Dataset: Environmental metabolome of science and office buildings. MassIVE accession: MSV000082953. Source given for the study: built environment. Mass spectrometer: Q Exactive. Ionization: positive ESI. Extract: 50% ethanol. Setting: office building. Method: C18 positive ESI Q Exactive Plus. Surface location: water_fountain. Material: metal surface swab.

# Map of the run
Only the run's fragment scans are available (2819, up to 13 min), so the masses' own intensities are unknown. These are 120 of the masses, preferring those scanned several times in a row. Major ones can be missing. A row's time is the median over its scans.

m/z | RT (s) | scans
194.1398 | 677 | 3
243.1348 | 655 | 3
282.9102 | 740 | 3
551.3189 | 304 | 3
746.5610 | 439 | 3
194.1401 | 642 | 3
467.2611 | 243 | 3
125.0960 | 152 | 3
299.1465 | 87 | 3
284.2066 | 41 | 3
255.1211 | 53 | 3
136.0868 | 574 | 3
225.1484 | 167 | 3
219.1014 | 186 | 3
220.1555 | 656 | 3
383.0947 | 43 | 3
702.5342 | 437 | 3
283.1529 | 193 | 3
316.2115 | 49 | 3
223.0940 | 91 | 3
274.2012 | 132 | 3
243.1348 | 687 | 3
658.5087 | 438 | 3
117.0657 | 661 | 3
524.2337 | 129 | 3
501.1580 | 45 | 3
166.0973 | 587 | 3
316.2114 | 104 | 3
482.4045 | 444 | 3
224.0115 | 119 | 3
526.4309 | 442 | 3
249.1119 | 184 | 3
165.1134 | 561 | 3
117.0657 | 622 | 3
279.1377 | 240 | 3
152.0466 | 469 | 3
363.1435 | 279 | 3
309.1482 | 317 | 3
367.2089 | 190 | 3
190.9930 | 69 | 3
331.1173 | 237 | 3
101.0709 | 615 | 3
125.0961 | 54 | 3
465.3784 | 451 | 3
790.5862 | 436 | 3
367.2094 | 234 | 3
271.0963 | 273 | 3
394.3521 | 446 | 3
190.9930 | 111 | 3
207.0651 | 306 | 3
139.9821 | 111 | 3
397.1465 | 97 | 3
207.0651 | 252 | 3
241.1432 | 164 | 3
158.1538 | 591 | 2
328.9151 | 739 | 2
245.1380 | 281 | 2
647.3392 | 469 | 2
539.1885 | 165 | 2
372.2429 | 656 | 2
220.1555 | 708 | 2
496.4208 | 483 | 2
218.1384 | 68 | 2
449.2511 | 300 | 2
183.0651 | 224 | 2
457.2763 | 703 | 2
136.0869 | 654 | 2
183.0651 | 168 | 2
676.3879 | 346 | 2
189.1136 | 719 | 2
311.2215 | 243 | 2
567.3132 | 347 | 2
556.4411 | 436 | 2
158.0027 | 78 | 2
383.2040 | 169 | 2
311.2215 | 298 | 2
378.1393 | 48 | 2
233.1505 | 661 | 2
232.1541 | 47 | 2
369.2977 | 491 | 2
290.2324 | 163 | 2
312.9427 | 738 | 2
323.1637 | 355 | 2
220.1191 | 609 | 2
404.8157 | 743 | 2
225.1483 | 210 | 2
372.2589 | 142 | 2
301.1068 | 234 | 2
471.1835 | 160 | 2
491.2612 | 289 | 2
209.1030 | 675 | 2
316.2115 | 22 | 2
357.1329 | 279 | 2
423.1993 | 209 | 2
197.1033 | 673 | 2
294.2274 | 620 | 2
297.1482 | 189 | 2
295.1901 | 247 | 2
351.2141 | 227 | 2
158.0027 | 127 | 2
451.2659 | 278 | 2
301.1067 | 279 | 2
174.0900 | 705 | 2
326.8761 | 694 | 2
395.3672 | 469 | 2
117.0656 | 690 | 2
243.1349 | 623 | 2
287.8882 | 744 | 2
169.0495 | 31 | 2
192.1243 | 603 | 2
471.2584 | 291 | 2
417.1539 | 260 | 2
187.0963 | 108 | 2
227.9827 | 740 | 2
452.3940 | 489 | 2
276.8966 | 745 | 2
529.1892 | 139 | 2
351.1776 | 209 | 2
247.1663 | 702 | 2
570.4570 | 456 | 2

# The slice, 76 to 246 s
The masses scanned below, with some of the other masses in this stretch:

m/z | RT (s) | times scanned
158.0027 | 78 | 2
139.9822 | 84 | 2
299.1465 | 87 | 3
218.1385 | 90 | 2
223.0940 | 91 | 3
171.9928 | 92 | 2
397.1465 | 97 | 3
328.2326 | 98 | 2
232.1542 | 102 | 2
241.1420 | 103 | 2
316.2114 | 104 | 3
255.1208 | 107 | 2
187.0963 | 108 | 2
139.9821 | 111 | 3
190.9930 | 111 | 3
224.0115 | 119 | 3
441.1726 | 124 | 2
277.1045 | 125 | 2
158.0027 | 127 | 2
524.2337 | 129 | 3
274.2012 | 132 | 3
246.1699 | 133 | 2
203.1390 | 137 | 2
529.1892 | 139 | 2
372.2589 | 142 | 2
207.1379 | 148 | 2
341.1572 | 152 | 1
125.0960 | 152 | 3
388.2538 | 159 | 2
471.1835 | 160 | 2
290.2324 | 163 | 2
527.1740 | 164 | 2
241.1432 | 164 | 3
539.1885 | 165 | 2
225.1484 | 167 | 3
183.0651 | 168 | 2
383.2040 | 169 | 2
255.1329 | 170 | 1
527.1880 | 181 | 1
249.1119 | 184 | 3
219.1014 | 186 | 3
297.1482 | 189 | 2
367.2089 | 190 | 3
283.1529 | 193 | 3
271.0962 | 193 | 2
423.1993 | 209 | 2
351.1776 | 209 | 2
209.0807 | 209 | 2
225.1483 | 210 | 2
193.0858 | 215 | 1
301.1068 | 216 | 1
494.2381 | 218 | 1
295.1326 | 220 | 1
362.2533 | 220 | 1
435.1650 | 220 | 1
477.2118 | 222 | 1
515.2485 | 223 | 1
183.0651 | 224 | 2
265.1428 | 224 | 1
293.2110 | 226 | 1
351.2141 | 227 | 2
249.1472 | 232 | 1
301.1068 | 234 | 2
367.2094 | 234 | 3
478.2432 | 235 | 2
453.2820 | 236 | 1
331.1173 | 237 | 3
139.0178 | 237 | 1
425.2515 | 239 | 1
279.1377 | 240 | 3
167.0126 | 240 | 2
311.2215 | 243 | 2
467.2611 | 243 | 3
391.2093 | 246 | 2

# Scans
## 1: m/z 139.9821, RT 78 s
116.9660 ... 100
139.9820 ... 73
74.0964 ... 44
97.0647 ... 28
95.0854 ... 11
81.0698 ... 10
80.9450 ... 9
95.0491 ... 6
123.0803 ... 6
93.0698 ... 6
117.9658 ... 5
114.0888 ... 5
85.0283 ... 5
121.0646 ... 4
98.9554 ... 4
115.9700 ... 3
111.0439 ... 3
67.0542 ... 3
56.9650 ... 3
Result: Not annotated.

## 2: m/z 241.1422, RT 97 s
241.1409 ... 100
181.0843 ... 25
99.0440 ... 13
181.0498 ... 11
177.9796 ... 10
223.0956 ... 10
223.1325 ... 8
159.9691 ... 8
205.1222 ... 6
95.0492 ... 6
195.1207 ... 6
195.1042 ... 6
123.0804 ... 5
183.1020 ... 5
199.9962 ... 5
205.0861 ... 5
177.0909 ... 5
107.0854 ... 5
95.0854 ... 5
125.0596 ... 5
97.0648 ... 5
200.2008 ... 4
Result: Neutral losses: H2O to 223.1325, 2 H2O to 205.1222, C6H10O4 to 95.0854. Small ions: 125.0596 C7H9O2+, 123.0804 C8H11O+, 107.0854 C8H11+, 99.0440 C5H7O2+, 97.0648 C6H9O+, 95.0854 C7H11+, 95.0492 C6H7O+.

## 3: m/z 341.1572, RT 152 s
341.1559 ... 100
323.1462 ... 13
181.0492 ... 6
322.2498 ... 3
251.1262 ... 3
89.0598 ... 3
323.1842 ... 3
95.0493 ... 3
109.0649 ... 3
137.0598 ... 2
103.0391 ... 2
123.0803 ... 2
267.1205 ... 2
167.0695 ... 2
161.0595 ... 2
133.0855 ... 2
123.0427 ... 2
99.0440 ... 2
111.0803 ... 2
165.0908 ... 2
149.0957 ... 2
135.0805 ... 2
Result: Ion formula probably C15H26NaO7+. This ion alone may not settle the call. Confidence 0.65.
Fragment ions: m/z 341.1559 C15H26NaO7+ (precursor) | m/z 323.1462 C15H24NaO6+ loss of H2O | m/z 267.1205 C12H20NaO5+ loss of C3H6O2 | m/z 181.0492 C9H9O4+ | m/z 167.0695 C9H11O3+ | m/z 165.0908 C10H13O2+ | m/z 161.0595 C10H9O2+ | m/z 149.0957 C10H13O+ | m/z 137.0598 C8H9O2+ | m/z 135.0805 C9H11O+ | m/z 133.0855 C6H13O3+ | m/z 123.0803 C8H11O+ | m/z 111.0803 C7H11O+ | m/z 109.0649 C7H9O+ | m/z 103.0391 C4H7O3+ | m/z 99.0440 C5H7O2+ | m/z 95.0493 C6H7O+ | m/z 89.0598 C4H9O2+

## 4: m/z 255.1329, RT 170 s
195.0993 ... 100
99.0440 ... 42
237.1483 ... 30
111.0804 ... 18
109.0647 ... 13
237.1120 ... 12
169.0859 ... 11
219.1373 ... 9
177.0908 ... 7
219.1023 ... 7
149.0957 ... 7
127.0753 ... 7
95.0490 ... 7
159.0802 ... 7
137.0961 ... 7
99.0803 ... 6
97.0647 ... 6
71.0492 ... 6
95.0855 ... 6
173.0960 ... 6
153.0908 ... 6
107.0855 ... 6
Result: Small ions: 149.0957 C10H13O+, 137.0961 C9H13O+, 127.0753 C7H11O2+, 111.0804 C7H11O+, 109.0647 C7H9O+, 107.0855 C8H11+, 99.0803 C6H11O+, 99.0440 C5H7O2+, 97.0647 C6H9O+, 95.0855 C7H11+, 95.0490 C6H7O+, 71.0492 C4H7O+.

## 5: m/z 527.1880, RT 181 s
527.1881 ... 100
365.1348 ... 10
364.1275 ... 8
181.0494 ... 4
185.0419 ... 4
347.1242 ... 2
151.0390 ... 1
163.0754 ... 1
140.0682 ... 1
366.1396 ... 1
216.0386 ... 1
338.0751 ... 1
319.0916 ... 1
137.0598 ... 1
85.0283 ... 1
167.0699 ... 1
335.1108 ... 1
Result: Ion C26H32NaO10+, likely [M+Na]+ of C26H32O10; structure open. Confidence 0.90.
Fragment ions: m/z 527.1881 C26H32NaO10+ (precursor) | m/z 365.1348 C20H22NaO5+ | m/z 364.1275 C20H21NaO5+• | m/z 347.1242 C20H20NaO4+ | m/z 335.1108 C15H20NaO7+ | m/z 216.0386 C10H9NaO4+• | m/z 185.0419 C6H10NaO5+ | m/z 181.0494 C9H9O4+ | m/z 167.0699 C9H11O3+ | m/z 163.0754 C10H11O2+ | m/z 151.0390 C8H7O3+ | m/z 137.0598 C8H9O2+ | m/z 85.0283 C4H5O2+
Structure candidates for C26H32O10 [M+Na]+, most likely first: Myricatomentoside I, COc1c2ccc(c1OC1OC(CO)C(O)C(O)C1O)CCCCC(=O)CCc1ccc(O)c(c1)O2, p=19% | Tripterycoside C, CC(C)c1cc2c(c(OC3OC(CO)C(O)C(O)C3O)c1O)C1(C)CCC3=C(COC3=O)C1CC2=O, p=5% | something else, p=76%

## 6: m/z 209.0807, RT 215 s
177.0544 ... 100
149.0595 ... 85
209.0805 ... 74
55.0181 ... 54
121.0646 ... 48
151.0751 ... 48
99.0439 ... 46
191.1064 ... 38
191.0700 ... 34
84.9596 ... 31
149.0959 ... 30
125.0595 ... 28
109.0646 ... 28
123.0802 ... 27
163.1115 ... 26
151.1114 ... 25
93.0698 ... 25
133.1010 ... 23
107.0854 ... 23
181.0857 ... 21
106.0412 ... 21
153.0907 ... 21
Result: The ion is C11H13O4+. Confidence 1.00.
Fragment ions: m/z 209.0805 C11H13O4+ (precursor) | m/z 191.0700 C11H11O3+ loss of H2O | m/z 181.0857 C10H13O3+ loss of CO | m/z 177.0544 C10H9O3+ loss of CH4O | m/z 153.0907 C9H13O2+ loss of C2O2 | m/z 151.0751 C9H11O2+ loss of C2H2O2 | m/z 149.0595 C9H9O2+ loss of C2H4O2 | m/z 125.0595 C7H9O2+ loss of C4H4O2 | m/z 123.0802 C8H11O+ loss of C3H2O3 | m/z 121.0646 C8H9O+ loss of C3H4O3 | m/z 109.0646 C7H9O+ | m/z 107.0854 C8H11+ | m/z 106.0412 C7H6O+• | m/z 99.0439 C5H7O2+ | m/z 93.0698 C7H9+ | m/z 55.0181 C3H3O+

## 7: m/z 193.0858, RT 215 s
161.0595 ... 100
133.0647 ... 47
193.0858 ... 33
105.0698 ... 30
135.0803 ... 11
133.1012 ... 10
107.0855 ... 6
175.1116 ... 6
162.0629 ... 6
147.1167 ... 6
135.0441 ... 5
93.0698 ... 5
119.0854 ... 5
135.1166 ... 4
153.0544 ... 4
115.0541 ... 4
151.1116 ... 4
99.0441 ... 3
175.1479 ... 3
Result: The ion is C11H13O3+. Confidence 1.00.
Fragment ions: m/z 193.0858 C11H13O3+ (precursor) | m/z 161.0595 C10H9O2+ loss of CH4O | m/z 135.0803 C9H11O+ loss of C2H2O2 | m/z 135.0441 C8H7O2+ loss of C3H6O | m/z 133.0647 C9H9O+ loss of C2H4O2 | m/z 119.0854 C9H11+ loss of C2H2O3 | m/z 107.0855 C8H11+ loss of C3H2O3 | m/z 105.0698 C8H9+ loss of C3H4O3 | m/z 93.0698 C7H9+

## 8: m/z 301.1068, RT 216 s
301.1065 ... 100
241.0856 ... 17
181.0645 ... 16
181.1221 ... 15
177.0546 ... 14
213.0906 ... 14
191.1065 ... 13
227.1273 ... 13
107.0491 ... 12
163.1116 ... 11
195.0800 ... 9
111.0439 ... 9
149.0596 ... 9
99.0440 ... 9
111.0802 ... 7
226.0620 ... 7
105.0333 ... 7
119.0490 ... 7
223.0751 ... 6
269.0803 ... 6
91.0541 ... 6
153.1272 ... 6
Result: The ion is C17H17O5+. Confidence 1.00.
Fragment ions: m/z 301.1065 C17H17O5+ (precursor) | m/z 269.0803 C16H13O4+ loss of CH4O | m/z 241.0856 C15H13O3+ loss of C2H4O2 | m/z 226.0620 C14H10O3+• | m/z 223.0751 C15H11O2+ loss of C2H6O3 | m/z 213.0906 C14H13O2+ loss of C3H4O3 | m/z 195.0800 C14H11O+ | m/z 181.0645 C13H9O+ | m/z 177.0546 C10H9O3+ | m/z 149.0596 C9H9O2+ | m/z 119.0490 C8H7O+ | m/z 111.0802 C7H11O+ | m/z 111.0439 C6H7O2+ | m/z 107.0491 C7H7O+ | m/z 105.0333 C7H5O+ | m/z 99.0440 C5H7O2+ | m/z 91.0541 C7H7+

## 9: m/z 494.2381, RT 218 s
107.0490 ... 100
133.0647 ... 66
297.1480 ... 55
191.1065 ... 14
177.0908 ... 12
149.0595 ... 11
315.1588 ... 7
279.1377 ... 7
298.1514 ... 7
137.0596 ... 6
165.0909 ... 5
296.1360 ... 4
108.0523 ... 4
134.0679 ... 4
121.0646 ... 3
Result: Level 2: 1,7-bis(4-hydroxyphenyl)-5-[(2R,3R,4S,5S,6R)-3,4,5-trihydroxy-6-(hydroxymethyl)oxan-2-yl]oxyheptan-3-one | C25H32O9 | [M+NH4]+ | O=C(CCc1ccc(O)cc1)CC(CCc1ccc(O)cc1)OC1OC(CO)C(O)C(O)C1O Stereochemistry is not determined.
Fragment ions: m/z 315.1588 C19H23O4+ | m/z 297.1480 C19H21O3+ | m/z 191.1065 C12H15O2+ | m/z 177.0908 C11H13O2+ | m/z 165.0909 C10H13O2+ | m/z 149.0595 C9H9O2+ | m/z 133.0647 C9H9O+ | m/z 121.0646 C8H9O+ | m/z 107.0490 C7H7O+

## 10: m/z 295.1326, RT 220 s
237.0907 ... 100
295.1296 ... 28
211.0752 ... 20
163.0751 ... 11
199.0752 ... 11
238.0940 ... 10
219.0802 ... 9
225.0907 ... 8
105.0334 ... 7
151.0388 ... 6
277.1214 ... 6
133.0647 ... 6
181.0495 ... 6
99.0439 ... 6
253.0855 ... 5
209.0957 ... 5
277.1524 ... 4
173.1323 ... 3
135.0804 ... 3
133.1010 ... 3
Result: The ion is C19H19O3+. Confidence 0.99.
Fragment ions: m/z 295.1296 C19H19O3+ (precursor) | m/z 277.1214 C19H17O2+ loss of H2O | m/z 253.0855 C16H13O3+ loss of C3H6 | m/z 237.0907 C16H13O2+ loss of C3H6O | m/z 225.0907 C15H13O2+ loss of C4H6O | m/z 219.0802 C16H11O+ loss of C3H8O2 | m/z 211.0752 C14H11O2+ loss of C5H8O | m/z 209.0957 C15H13O+ loss of C4H6O2 | m/z 199.0752 C13H11O2+ loss of C6H8O | m/z 163.0751 C10H11O2+ | m/z 151.0388 C8H7O3+ | m/z 133.0647 C9H9O+ | m/z 105.0334 C7H5O+ | m/z 99.0439 C5H7O2+

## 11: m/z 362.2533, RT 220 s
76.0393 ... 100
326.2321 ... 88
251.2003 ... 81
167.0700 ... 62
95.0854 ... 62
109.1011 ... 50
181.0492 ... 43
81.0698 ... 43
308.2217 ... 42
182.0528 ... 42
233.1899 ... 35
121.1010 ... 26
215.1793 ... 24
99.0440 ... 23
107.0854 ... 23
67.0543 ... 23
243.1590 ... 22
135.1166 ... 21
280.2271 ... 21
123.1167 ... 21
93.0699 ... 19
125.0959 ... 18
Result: Ion C18H36NO6+, likely [M+H]+ of C18H35NO6; structure open. Confidence 0.95.
Fragment ions: m/z 326.2321 C18H32NO4+ loss of 2 H2O | m/z 308.2217 C18H30NO3+ loss of 3 H2O | m/z 280.2271 C17H30NO2+ | m/z 251.2003 C16H27O2+ | m/z 243.1590 C13H23O4+ | m/z 233.1899 C16H25O+ | m/z 215.1793 C16H23+ | m/z 181.0492 C9H9O4+ | m/z 167.0700 C9H11O3+ | m/z 135.1166 C10H15+ | m/z 125.0959 C8H13O+ | m/z 123.1167 C9H15+ | m/z 121.1010 C9H13+ | m/z 109.1011 C8H13+ | m/z 107.0854 C8H11+ | m/z 99.0440 C5H7O2+ | m/z 95.0854 C7H11+ | m/z 93.0699 C7H9+ | m/z 81.0698 C6H9+ | m/z 76.0393 C2H6NO2+ | m/z 67.0543 C5H7+
Structure candidates for C18H35NO6 [M+H]+, most likely first: O=C(O)CNC(=O)CCCCCCCC(O)C(O)CCCCCCO (in silico), p=18% | something else, p=82%

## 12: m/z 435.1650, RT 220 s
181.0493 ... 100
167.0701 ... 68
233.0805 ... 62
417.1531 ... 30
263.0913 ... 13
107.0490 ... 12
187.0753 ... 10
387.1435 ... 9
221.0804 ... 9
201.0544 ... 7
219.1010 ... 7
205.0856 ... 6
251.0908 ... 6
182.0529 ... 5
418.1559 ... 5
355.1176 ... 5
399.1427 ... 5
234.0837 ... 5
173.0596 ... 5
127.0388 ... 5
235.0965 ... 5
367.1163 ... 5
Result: Ion C22H27O9+, likely [M+H]+ of C22H26O9; structure open. Confidence 0.99.
Fragment ions: m/z 417.1531 C22H25O8+ loss of H2O | m/z 399.1427 C22H23O7+ loss of 2 H2O | m/z 387.1435 C21H23O7+ loss of CH4O2 | m/z 367.1163 C21H19O6+ | m/z 355.1176 C20H19O6+ | m/z 263.0913 C14H15O5+ | m/z 251.0908 C13H15O5+ | m/z 235.0965 C13H15O4+ | m/z 233.0805 C13H13O4+ | m/z 221.0804 C12H13O4+ | m/z 219.1010 C13H15O3+ | m/z 205.0856 C12H13O3+ | m/z 201.0544 C12H9O3+ | m/z 187.0753 C12H11O2+ | m/z 181.0493 C9H9O4+ | m/z 173.0596 C11H9O2+ | m/z 167.0701 C9H11O3+ | m/z 127.0388 C6H7O3+ | m/z 107.0490 C7H7O+
Structure candidates for C22H26O9 [M+H]+, most likely first: Ciwujiatone, COc1cc(C(=O)C2COC(c3cc(OC)c(O)c(OC)c3)C2CO)cc(OC)c1O, p=45% | COc1cc(C2OCC3C2COC3(O)c2cc(OC)c(O)c(OC)c2)cc(OC)c1O (in silico), p=3% | something else, p=52%

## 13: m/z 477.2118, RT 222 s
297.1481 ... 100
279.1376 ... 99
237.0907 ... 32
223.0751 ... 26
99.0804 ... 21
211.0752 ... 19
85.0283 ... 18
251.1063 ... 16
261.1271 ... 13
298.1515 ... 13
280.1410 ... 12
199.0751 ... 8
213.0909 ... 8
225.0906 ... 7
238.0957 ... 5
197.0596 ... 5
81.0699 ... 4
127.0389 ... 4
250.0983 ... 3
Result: Ion C25H33O9+, likely [M+H]+ of C25H32O9; structure open. Confidence 1.00.
Fragment ions: m/z 297.1481 C19H21O3+ | m/z 279.1376 C19H19O2+ | m/z 261.1271 C19H17O+ | m/z 251.1063 C17H15O2+ | m/z 237.0907 C16H13O2+ | m/z 225.0906 C15H13O2+ | m/z 223.0751 C15H11O2+ | m/z 213.0909 C14H13O2+ | m/z 211.0752 C14H11O2+ | m/z 199.0751 C13H11O2+ | m/z 197.0596 C13H9O2+ | m/z 127.0389 C6H7O3+ | m/z 99.0804 C6H11O+ | m/z 85.0283 C4H5O2+ | m/z 81.0699 C6H9+

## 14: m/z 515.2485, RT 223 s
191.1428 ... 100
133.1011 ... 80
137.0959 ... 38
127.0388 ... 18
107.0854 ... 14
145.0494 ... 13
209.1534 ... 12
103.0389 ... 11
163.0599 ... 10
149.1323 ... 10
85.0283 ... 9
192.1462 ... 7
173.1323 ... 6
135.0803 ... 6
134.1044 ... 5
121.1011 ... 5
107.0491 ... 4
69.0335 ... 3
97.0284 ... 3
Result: Level 3: related to the [M+H]+ ion of a known compound, CC1=C(C=CC(C)OC2OC(CO)C(O)C(O)C2OC2OCC(O)(CO)C2O)C(C)(C)CC(=O)C1, with +C (+12.0000 Da). That gives C25H38O11 ([M+H]+). The formula is firmer than the structure.
Fragment ions: m/z 209.1534 C13H21O2+ | m/z 191.1428 C13H19O+ | m/z 173.1323 C13H17+ | m/z 149.1323 C11H17+ | m/z 145.0494 C6H9O4+ | m/z 137.0959 C9H13O+ | m/z 135.0803 C9H11O+ | m/z 133.1011 C10H13+ | m/z 121.1011 C9H13+ | m/z 107.0854 C8H11+ | m/z 107.0491 C7H7O+ | m/z 97.0284 C5H5O2+ | m/z 85.0283 C4H5O2+

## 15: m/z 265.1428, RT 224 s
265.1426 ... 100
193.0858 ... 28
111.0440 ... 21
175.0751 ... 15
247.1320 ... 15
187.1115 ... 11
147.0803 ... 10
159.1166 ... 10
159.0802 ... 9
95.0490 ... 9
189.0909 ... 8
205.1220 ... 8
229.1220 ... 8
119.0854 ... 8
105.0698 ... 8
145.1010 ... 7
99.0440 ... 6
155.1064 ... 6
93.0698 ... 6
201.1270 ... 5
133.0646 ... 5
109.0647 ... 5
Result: The ion is C15H21O4+. Confidence 1.00.
Fragment ions: m/z 265.1426 C15H21O4+ (precursor) | m/z 247.1320 C15H19O3+ loss of H2O | m/z 229.1220 C15H17O2+ loss of 2 H2O | m/z 205.1220 C13H17O2+ loss of C2H4O2 | m/z 201.1270 C14H17O+ loss of CH2O2 + H2O | m/z 193.0858 C11H13O3+ loss of C4H8O | m/z 189.0909 C12H13O2+ loss of C3H8O2 | m/z 187.1115 C13H15O+ loss of C2H6O3 | m/z 175.0751 C11H11O2+ loss of C4H10O2 | m/z 159.1166 C12H15+ | m/z 159.0802 C11H11O+ | m/z 155.1064 C9H15O2+ | m/z 147.0803 C10H11O+ | m/z 145.1010 C11H13+ | m/z 133.0646 C9H9O+ | m/z 119.0854 C9H11+ | m/z 111.0440 C6H7O2+ | m/z 109.0647 C7H9O+ | m/z 105.0698 C8H9+ | m/z 99.0440 C5H7O2+ | m/z 95.0490 C6H7O+ | m/z 93.0698 C7H9+

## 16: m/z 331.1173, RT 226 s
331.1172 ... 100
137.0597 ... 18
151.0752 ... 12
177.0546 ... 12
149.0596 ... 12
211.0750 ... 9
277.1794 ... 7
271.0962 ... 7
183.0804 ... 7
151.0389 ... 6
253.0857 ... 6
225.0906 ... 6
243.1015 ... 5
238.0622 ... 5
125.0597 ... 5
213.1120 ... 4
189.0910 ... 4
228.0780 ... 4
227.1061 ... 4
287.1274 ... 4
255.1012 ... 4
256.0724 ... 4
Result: Ion formula probably C18H19O6+. Confidence 0.81.
Fragment ions: m/z 331.1172 C18H19O6+ (precursor) | m/z 287.1274 C17H19O4+ loss of CO2 | m/z 271.0962 C16H15O4+ loss of C2H4O2 | m/z 256.0724 C15H12O4+• | m/z 255.1012 C16H15O3+ loss of C2H4O3 | m/z 253.0857 C16H13O3+ loss of C2H6O3 | m/z 243.1015 C15H15O3+ loss of C3H4O3 | m/z 238.0622 C15H10O3+• | m/z 228.0780 C14H12O3+• | m/z 227.1061 C15H15O2+ | m/z 225.0906 C15H13O2+ | m/z 211.0750 C14H11O2+ | m/z 189.0910 C12H13O2+ | m/z 183.0804 C13H11O+ | m/z 177.0546 C10H9O3+ | m/z 151.0752 C9H11O2+ | m/z 151.0389 C8H7O3+ | m/z 149.0596 C9H9O2+ | m/z 137.0597 C8H9O2+ | m/z 125.0597 C7H9O2+

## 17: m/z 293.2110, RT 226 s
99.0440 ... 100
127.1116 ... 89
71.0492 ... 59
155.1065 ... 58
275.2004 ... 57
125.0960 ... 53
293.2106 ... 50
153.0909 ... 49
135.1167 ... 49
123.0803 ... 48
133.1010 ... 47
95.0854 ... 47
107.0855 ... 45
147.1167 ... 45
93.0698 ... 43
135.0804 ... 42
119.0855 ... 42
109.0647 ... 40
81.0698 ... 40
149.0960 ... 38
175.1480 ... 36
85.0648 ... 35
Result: The ion is C18H29O3+. Confidence 1.00.
Fragment ions: m/z 293.2106 C18H29O3+ (precursor) | m/z 275.2004 C18H27O2+ loss of H2O | m/z 175.1480 C13H19+ | m/z 155.1065 C9H15O2+ | m/z 153.0909 C9H13O2+ | m/z 149.0960 C10H13O+ | m/z 147.1167 C11H15+ | m/z 135.1167 C10H15+ | m/z 135.0804 C9H11O+ | m/z 133.1010 C10H13+ | m/z 127.1116 C8H15O+ | m/z 125.0960 C8H13O+ | m/z 123.0803 C8H11O+ | m/z 119.0855 C9H11+ | m/z 109.0647 C7H9O+ | m/z 107.0855 C8H11+ | m/z 99.0440 C5H7O2+ | m/z 95.0854 C7H11+ | m/z 93.0698 C7H9+ | m/z 85.0648 C5H9O+ | m/z 81.0698 C6H9+ | m/z 71.0492 C4H7O+

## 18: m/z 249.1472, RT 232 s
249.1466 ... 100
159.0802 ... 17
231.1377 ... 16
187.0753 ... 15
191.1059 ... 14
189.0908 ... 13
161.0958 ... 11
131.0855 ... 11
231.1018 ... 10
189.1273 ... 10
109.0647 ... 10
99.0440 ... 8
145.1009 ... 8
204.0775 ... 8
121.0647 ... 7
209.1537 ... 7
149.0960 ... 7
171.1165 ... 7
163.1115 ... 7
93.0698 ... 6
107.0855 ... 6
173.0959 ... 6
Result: Neutral losses: H2O to 231.1377, C2H4O2 to 189.1273. Small ions: 171.1165 C13H15+, 163.1115 C11H15O+, 149.0960 C10H13O+, 145.1009 C11H13+, 131.0855 C10H11+, 121.0647 C8H9O+, 109.0647 C7H9O+, 107.0855 C8H11+, 99.0440 C5H7O2+, 93.0698 C7H9+.

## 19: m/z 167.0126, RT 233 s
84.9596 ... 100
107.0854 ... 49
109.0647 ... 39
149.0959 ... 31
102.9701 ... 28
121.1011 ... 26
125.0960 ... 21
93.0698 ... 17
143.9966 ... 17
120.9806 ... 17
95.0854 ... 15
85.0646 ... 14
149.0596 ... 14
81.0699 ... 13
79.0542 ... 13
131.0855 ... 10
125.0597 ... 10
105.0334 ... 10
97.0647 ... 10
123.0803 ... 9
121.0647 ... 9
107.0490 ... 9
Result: Reads as inorganic or metal-containing ion. This scan alone may not settle the call. Confidence 0.78.

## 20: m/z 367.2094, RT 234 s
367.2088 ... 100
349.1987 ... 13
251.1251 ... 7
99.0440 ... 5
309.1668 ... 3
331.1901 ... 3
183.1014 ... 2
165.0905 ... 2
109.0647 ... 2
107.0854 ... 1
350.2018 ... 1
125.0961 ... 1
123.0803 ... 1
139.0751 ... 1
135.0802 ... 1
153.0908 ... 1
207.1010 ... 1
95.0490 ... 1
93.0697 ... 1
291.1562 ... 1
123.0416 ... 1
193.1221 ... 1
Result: Ion formula probably C18H32NaO6+. Confidence 0.77.
Fragment ions: m/z 367.2088 C18H32NaO6+ (precursor) | m/z 349.1987 C18H30NaO5+ loss of H2O | m/z 309.1668 C15H26NaO5+ loss of C3H6O | m/z 291.1562 C15H24NaO4+ loss of C3H8O2 | m/z 251.1251 C12H20NaO4+ | m/z 193.1221 C12H17O2+ | m/z 183.1014 C10H15O3+ | m/z 165.0905 C10H13O2+ | m/z 153.0908 C9H13O2+ | m/z 139.0751 C8H11O2+ | m/z 135.0802 C9H11O+ | m/z 125.0961 C8H13O+ | m/z 123.0803 C8H11O+ | m/z 123.0416 C5H8NaO2+ | m/z 109.0647 C7H9O+ | m/z 107.0854 C8H11+ | m/z 99.0440 C5H7O2+ | m/z 95.0490 C6H7O+ | m/z 93.0697 C7H9+

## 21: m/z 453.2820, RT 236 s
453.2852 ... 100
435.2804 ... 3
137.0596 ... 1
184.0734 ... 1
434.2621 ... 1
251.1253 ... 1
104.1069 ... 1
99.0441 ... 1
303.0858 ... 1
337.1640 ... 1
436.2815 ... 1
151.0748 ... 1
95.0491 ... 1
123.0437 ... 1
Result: Small ions: 123.0437 C7H7O2+, 104.1069 C5H14NO+, 99.0441 C5H7O2+, 95.0491 C6H7O+. Often a marker: 104.1069 (choline); isomers are possible.

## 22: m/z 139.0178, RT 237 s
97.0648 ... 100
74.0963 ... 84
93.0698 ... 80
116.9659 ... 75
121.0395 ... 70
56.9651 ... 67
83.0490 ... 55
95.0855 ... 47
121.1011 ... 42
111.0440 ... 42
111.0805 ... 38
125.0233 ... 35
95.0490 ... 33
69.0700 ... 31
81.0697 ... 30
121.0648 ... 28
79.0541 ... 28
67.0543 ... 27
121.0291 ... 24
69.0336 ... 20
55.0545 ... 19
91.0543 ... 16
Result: Small ions: 55.0545 C4H7+.

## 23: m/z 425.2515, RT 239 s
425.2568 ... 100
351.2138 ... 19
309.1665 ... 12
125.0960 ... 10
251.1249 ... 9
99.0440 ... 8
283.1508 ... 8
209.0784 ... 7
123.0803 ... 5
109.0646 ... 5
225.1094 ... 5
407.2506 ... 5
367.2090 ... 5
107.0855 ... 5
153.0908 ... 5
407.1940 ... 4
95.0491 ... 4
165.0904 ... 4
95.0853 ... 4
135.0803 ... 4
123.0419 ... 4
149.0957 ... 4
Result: Formula candidates: C21H38NaO7+, score 0.08. Small ions: 149.0957 C10H13O+, 135.0803 C9H11O+, 125.0960 C8H13O+, 123.0803 C8H11O+, 109.0646 C7H9O+, 107.0855 C8H11+, 99.0440 C5H7O2+, 95.0853 C7H11+, 95.0491 C6H7O+.

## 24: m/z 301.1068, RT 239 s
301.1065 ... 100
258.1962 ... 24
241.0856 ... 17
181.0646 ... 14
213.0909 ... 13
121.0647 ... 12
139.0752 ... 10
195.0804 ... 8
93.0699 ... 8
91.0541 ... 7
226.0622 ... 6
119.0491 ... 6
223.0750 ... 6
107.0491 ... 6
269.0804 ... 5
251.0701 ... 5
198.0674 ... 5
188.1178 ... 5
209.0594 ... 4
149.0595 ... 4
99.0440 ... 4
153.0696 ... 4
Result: The ion is C17H17O5+. Confidence 0.97.
Fragment ions: m/z 301.1065 C17H17O5+ (precursor) | m/z 269.0804 C16H13O4+ loss of CH4O | m/z 251.0701 C16H11O3+ | m/z 241.0856 C15H13O3+ loss of C2H4O2 | m/z 226.0622 C14H10O3+• | m/z 223.0750 C15H11O2+ loss of C2H6O3 | m/z 213.0909 C14H13O2+ loss of C3H4O3 | m/z 209.0594 C14H9O2+ loss of C3H8O3 | m/z 198.0674 C13H10O2+• | m/z 195.0804 C14H11O+ | m/z 181.0646 C13H9O+ | m/z 153.0696 C12H9+ | m/z 149.0595 C9H9O2+ | m/z 139.0752 C8H11O2+ | m/z 121.0647 C8H9O+ | m/z 119.0491 C8H7O+ | m/z 107.0491 C7H7O+ | m/z 99.0440 C5H7O2+ | m/z 93.0699 C7H9+ | m/z 91.0541 C7H7+

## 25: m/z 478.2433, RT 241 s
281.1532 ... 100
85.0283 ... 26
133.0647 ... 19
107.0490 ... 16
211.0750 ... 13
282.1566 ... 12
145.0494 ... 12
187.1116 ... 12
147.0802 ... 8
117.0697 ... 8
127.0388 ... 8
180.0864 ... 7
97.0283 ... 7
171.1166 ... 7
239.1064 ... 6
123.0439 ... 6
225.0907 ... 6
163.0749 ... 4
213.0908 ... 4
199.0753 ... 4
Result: [M+NH4]+ of C25H32O8; a weak lead is Aceroside I, OCC1OC(Oc2ccc3cc2Oc2ccc(cc2)CCC(O)CCCC3)C(O)C(O)C1O or something close to it. Confidence 0.52.
Fragment ions: m/z 281.1532 C19H21O2+ | m/z 239.1064 C16H15O2+ | m/z 225.0907 C15H13O2+ | m/z 211.0750 C14H11O2+ | m/z 187.1116 C13H15O+ | m/z 180.0864 C6H14NO5+ | m/z 171.1166 C13H15+ | m/z 147.0802 C10H11O+ | m/z 145.0494 C6H9O4+ | m/z 133.0647 C9H9O+ | m/z 127.0388 C6H7O3+ | m/z 123.0439 C7H7O2+ | m/z 117.0697 C9H9+ | m/z 107.0490 C7H7O+ | m/z 97.0283 C5H5O2+ | m/z 85.0283 C4H5O2+
Structure candidates for C25H32O8 [M+NH4]+, most likely first: Aceroside I, OCC1OC(Oc2ccc3cc2Oc2ccc(cc2)CCC(O)CCCC3)C(O)C(O)C1O, p=20% | Aceroside B1, OCC1OC(Oc2ccc3cc2Oc2ccc(cc2)CCCCC(O)CC3)C(O)C(O)C1O, p=10% | OCC1OC(Oc2cc3ccc2Oc2ccc(cc2)CCC(O)CCCC3)C(O)C(O)C1O, p=3% | something else, p=67%

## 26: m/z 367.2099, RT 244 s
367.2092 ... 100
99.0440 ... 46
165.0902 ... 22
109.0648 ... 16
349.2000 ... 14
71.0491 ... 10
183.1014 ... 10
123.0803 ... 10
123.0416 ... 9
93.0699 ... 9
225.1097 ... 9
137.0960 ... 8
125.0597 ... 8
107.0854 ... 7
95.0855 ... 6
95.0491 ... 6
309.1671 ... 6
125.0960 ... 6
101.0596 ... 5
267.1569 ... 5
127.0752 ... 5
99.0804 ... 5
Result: Ion C20H31O6+, likely [M+H]+ of C20H30O6; structure open. This scan alone may not settle the call. Confidence 0.70.
Fragment ions: m/z 367.2092 C20H31O6+ (precursor) | m/z 349.2000 C20H29O5+ loss of H2O | m/z 183.1014 C10H15O3+ | m/z 165.0902 C10H13O2+ | m/z 137.0960 C9H13O+ | m/z 127.0752 C7H11O2+ | m/z 125.0960 C8H13O+ | m/z 125.0597 C7H9O2+ | m/z 123.0803 C8H11O+ | m/z 109.0648 C7H9O+ | m/z 107.0854 C8H11+ | m/z 101.0596 C5H9O2+ | m/z 99.0804 C6H11O+ | m/z 99.0440 C5H7O2+ | m/z 95.0855 C7H11+ | m/z 95.0491 C6H7O+ | m/z 93.0699 C7H9+ | m/z 71.0491 C4H7O+

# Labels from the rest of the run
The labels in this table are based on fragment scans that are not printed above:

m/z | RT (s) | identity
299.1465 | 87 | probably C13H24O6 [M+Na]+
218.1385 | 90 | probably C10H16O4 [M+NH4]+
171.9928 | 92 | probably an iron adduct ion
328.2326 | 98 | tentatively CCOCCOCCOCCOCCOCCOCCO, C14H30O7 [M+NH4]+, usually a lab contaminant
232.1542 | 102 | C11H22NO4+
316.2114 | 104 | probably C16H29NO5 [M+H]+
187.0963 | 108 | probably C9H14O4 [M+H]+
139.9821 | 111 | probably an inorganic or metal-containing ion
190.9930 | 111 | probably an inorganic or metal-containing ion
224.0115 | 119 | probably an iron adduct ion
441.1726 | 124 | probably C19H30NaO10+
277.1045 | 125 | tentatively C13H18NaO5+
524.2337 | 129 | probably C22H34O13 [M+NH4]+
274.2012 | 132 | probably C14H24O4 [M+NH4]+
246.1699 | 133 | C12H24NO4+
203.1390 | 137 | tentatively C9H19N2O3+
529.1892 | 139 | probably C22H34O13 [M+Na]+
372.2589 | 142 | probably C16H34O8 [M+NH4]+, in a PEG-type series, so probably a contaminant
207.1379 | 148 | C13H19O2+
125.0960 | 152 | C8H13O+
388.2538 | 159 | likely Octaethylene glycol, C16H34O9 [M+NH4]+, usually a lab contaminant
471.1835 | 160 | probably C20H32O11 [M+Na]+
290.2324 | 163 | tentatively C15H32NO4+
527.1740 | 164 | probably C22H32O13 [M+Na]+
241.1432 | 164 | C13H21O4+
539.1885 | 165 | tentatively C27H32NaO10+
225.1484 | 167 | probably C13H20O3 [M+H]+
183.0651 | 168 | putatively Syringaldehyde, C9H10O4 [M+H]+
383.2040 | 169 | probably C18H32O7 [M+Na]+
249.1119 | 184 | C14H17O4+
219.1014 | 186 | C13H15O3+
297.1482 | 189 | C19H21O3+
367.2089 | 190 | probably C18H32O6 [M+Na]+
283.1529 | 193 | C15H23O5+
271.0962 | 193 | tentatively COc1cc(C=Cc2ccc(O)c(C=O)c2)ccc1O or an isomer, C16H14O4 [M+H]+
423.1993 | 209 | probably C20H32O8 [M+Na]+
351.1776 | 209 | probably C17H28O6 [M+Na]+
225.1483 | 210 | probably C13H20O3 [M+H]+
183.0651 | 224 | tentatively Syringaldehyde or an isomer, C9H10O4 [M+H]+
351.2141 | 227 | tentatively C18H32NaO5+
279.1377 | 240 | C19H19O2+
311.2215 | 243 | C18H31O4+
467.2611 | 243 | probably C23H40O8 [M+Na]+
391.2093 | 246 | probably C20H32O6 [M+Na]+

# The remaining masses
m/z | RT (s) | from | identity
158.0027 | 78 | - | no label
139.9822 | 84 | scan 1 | no label
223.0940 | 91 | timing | probably [M+Na]+ of the molecule that gives 218.1385 (C10H16O4)
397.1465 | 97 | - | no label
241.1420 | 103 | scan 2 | no label
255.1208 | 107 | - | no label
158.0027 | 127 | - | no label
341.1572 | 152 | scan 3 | tentatively C15H26NaO7+
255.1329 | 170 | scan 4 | no label
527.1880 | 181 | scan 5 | probably C26H32O10 [M+Na]+
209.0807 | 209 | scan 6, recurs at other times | C11H13O4+ (perhaps background, or a peak's tail)
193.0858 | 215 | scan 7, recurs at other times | C11H13O3+ (perhaps background, or a peak's tail)
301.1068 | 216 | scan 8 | C17H17O5+
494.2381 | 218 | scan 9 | putatively 1,7-bis(4-hydroxyphenyl)-5-[(2R,3R,4S,5S,6R)-3,4,5-trihydroxy-6-(hydroxymethyl)oxan-2-yl]oxyheptan-3-one or an isomer, C25H32O9 [M+NH4]+
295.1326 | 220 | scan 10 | C19H19O3+
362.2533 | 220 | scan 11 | probably C18H35NO6 [M+H]+
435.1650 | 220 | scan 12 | probably C22H26O9 [M+H]+
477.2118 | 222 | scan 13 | probably C25H32O9 [M+H]+
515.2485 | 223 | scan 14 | probably C25H38O11 [M+H]+
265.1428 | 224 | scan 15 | C15H21O4+
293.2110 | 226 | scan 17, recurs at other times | C18H29O3+ (perhaps background, or a peak's tail)
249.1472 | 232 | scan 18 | no label
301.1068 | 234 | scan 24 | C17H17O5+
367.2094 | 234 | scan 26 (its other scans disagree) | probably C20H30O6 [M+H]+
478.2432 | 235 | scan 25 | tentatively Aceroside I or an isomer, C25H32O8 [M+NH4]+
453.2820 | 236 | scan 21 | no label
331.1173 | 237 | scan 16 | tentatively C18H19O6+
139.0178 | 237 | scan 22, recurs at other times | no label (perhaps background, or a peak's tail)
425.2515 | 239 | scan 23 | no label
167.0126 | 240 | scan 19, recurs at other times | probably an inorganic or metal-containing ion (perhaps background, or a peak's tail)

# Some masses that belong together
- At 90 s, 2 masses probably come from one molecule, C10H16O4: 218.1385 [M+NH4]+ and 223.0940 [M+Na]+.